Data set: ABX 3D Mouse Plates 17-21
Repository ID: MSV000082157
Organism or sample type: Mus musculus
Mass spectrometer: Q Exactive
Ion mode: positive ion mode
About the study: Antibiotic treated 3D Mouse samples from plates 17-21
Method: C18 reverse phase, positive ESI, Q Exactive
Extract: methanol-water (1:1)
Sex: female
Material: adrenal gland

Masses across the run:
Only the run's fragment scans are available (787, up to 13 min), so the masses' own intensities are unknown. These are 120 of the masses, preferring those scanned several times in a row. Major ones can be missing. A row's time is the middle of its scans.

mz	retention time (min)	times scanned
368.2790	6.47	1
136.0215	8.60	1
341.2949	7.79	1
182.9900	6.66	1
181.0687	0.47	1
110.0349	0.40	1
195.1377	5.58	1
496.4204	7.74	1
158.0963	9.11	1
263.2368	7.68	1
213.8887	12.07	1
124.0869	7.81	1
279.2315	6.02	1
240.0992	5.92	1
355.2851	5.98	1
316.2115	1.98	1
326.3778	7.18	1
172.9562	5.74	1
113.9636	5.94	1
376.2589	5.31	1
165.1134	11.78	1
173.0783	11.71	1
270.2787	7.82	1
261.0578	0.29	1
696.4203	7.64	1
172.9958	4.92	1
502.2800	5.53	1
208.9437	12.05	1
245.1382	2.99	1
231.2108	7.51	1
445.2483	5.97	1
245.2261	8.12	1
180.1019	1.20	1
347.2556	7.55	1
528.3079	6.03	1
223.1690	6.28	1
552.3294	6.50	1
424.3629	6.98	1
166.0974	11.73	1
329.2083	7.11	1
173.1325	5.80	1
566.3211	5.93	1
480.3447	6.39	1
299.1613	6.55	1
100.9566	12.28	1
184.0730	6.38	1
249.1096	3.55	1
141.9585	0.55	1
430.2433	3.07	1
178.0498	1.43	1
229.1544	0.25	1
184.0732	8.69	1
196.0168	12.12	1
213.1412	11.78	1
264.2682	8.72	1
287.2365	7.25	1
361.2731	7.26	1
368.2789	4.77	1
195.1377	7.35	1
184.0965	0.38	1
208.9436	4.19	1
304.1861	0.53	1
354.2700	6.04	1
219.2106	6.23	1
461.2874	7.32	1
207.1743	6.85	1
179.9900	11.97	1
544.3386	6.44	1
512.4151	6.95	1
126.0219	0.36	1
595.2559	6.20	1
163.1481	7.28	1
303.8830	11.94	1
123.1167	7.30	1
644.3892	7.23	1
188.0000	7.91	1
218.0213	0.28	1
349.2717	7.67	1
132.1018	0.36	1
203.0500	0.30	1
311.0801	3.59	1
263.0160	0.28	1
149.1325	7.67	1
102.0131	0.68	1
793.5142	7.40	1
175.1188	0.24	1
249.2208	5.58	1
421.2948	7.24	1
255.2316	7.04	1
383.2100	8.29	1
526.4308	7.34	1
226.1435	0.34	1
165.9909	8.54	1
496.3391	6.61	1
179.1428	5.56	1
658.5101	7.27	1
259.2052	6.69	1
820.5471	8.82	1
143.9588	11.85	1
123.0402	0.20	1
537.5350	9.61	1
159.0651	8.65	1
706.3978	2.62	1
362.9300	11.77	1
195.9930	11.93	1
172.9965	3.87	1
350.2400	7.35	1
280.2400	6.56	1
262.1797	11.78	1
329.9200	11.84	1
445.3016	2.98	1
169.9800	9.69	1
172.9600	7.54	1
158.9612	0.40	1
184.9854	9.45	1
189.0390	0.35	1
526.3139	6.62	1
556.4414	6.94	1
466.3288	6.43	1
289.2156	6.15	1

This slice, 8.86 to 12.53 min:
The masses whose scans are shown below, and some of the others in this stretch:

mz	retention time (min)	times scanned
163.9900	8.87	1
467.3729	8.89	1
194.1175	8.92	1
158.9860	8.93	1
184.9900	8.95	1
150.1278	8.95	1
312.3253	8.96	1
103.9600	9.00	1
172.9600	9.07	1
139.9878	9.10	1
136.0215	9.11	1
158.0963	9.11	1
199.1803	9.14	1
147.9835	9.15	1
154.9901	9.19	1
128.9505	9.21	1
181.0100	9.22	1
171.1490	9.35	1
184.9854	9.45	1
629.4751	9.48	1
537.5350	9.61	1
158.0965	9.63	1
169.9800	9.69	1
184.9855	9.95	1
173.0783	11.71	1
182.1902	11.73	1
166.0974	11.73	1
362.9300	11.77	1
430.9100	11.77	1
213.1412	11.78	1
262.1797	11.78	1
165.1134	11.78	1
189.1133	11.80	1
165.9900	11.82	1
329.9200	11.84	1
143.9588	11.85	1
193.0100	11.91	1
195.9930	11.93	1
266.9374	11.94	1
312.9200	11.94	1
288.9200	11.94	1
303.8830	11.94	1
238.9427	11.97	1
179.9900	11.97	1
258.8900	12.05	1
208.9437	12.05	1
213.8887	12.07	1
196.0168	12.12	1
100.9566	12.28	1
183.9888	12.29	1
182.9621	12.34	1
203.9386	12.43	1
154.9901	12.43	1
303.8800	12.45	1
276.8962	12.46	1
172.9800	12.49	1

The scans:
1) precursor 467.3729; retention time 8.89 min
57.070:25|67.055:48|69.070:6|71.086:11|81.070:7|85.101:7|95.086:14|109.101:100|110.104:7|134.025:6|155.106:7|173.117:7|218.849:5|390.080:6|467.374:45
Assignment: Ion formula probably C28H51O5+.
Peak assignments:
  m/z 57.070 C4H9+
  m/z 67.055 C5H7+
  m/z 69.070 C5H9+
  m/z 71.086 C5H11+
  m/z 81.070 C6H9+
  m/z 85.101 C6H13+
  m/z 95.086 C7H11+
  m/z 109.101 C8H13+
  m/z 155.106 C9H15O2+
  m/z 173.117 C9H17O3+
  m/z 467.374 precursor

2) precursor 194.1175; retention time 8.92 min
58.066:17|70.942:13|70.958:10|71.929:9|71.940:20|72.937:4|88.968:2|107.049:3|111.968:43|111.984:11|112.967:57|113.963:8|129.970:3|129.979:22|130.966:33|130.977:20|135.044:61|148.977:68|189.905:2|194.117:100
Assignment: The ion is C11H16NO2+. Some main peaks are unassigned, so the spectrum may be mixed.

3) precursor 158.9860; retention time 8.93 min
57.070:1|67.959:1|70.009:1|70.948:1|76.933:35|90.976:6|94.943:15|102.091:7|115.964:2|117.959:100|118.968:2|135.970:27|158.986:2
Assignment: Reads as inorganic or metal-containing ion.

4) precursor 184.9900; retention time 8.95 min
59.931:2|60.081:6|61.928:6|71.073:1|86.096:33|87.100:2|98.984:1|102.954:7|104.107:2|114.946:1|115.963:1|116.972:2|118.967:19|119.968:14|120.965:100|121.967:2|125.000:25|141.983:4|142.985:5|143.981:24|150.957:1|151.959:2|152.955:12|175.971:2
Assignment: Reads as inorganic or metal-containing ion.

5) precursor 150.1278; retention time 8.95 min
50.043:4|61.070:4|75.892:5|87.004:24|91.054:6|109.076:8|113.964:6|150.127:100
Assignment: Ion formula probably C10H16N+.

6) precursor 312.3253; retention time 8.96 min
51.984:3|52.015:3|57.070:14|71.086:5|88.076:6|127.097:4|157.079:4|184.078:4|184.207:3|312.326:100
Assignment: C20H42NO+; most likely C20H41NO as [M+H]+. No structure assigned.
Ranked candidates for C20H41NO [M+H]+:
  0.38 4-hexadecylmorpholine, CCCCCCCCCCCCCCCCN1CCOCC1
  0.10 Icosanamide, CCCCCCCCCCCCCCCCCCCC(N)=O
  0.52 none of these
Peak assignments:
  m/z 57.070 C4H9+
  m/z 71.086 C5H11+
  m/z 88.076 C4H10NO+
  m/z 312.326 precursor

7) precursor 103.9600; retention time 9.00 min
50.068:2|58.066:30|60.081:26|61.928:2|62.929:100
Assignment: Reads as inorganic or metal-containing ion. A better scan would help confirm this.

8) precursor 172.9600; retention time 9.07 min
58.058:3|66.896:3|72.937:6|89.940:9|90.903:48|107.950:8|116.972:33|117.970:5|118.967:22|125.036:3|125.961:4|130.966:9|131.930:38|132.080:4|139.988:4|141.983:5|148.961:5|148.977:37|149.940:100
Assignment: Reads as inorganic or metal-containing ion. A better scan would help confirm this.

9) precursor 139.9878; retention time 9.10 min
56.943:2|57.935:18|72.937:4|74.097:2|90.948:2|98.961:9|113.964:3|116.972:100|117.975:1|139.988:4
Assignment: Reads as inorganic or metal-containing ion.

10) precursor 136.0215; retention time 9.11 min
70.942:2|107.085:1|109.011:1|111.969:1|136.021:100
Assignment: Ion formula probably C7H6NS+.

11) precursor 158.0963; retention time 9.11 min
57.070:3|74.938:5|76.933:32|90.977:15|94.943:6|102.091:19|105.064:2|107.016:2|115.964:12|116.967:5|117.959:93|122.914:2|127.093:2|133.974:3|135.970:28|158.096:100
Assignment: Reads as inorganic or metal-containing ion.

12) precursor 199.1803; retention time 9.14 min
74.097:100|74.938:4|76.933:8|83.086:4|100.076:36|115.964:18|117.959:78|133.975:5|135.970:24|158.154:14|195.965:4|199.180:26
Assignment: C11H23N2O+; most likely C11H22N2O as [M+H]+. No structure assigned.
Ranked candidates for C11H22N2O [M+H]+:
  0.49 3-cyclohexyl-1,1-diethylurea, CCN(CC)C(=O)NC1CCCCC1
  0.51 none of these
Peak assignments:
  m/z 74.097 C4H12N+
  m/z 100.076 C5H10NO+ (loss of C6H13N)
  m/z 158.154 C9H20NO+ (loss of C2H3N)
  m/z 199.180 precursor

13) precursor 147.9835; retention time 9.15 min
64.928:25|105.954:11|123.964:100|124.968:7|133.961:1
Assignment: Reads as inorganic or metal-containing ion.

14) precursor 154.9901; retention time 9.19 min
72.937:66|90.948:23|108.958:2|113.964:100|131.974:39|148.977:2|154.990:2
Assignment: Reads as inorganic or metal-containing ion.

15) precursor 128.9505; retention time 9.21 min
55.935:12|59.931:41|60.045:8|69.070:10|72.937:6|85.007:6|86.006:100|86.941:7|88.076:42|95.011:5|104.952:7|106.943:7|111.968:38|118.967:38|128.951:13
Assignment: Reads as inorganic or metal-containing ion. A better scan would help confirm this.

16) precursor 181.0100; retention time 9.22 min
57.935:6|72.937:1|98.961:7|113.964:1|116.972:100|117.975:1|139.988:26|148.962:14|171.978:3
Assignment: Reads as inorganic or metal-containing ion.

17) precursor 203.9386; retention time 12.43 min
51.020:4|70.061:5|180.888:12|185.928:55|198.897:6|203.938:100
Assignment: Ion formula probably C4H5Cl3NO2+. A better scan would help confirm this.
Peak assignments:
  m/z 185.928 C4H3Cl3NO+ (loss of H2O)
  m/z 203.938 precursor

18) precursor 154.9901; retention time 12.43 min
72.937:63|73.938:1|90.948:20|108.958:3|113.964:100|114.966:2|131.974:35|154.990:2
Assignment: Reads as inorganic or metal-containing ion.

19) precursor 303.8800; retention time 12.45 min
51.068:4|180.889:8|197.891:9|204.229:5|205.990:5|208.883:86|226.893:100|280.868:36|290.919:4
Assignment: Reads as inorganic or metal-containing ion.

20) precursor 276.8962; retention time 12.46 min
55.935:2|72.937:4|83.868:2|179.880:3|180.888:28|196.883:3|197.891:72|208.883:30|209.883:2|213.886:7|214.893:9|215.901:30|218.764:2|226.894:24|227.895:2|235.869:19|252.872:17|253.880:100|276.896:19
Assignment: Reads as inorganic or metal-containing ion.

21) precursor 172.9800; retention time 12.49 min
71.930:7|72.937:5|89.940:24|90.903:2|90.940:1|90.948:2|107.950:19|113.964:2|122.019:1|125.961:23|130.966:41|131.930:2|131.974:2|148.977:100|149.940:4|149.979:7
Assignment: Reads as inorganic or metal-containing ion.

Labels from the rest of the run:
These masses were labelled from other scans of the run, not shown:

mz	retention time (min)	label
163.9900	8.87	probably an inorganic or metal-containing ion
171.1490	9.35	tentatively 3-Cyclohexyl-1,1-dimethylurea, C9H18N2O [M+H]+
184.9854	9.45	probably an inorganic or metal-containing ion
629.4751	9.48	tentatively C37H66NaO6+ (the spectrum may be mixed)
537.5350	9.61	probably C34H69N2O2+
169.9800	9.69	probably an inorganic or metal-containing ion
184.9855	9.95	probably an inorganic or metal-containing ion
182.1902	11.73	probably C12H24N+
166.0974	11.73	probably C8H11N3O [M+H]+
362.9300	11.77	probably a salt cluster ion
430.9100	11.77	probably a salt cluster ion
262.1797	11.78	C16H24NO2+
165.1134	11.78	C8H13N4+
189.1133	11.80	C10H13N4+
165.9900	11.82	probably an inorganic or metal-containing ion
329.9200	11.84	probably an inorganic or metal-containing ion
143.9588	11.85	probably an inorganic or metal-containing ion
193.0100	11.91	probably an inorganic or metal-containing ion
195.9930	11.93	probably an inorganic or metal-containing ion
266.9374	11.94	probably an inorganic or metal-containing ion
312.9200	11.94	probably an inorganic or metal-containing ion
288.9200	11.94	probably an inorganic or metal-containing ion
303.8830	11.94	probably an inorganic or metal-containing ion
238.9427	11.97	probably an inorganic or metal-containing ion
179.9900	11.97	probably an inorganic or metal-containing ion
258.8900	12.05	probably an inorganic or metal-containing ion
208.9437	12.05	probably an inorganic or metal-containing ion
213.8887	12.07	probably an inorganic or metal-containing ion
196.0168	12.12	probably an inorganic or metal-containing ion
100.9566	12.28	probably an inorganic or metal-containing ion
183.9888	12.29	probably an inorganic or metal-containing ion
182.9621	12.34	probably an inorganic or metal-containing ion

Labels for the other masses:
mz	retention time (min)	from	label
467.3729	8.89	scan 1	tentatively C28H51O5+
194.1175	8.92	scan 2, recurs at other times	probably C11H16NO2+ (the spectrum may be mixed) (perhaps background, or a peak's tail)
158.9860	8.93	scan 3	probably an inorganic or metal-containing ion
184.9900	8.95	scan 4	probably an inorganic or metal-containing ion
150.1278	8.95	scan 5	tentatively C10H16N+
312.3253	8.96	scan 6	probably C20H41NO [M+H]+
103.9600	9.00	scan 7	probably an inorganic or metal-containing ion
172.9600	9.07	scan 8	probably an inorganic or metal-containing ion
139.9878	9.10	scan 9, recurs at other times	probably an inorganic or metal-containing ion (perhaps background, or a peak's tail)
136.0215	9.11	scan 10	tentatively C7H6NS+
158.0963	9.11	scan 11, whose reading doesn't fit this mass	not assigned
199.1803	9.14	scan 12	probably C11H22N2O [M+H]+
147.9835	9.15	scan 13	probably an inorganic or metal-containing ion
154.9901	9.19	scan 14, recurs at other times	probably an inorganic or metal-containing ion (perhaps background, or a peak's tail)
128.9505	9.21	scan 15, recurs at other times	probably an inorganic or metal-containing ion (perhaps background, or a peak's tail)
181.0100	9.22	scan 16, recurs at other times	probably an inorganic or metal-containing ion (perhaps background, or a peak's tail)
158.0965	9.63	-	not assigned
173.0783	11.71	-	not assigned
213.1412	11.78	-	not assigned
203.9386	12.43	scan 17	tentatively C4H5Cl3NO2+
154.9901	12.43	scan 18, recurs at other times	probably an inorganic or metal-containing ion (perhaps background, or a peak's tail)
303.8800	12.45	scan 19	probably an inorganic or metal-containing ion
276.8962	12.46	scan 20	probably an inorganic or metal-containing ion
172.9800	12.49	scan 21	probably an inorganic or metal-containing ion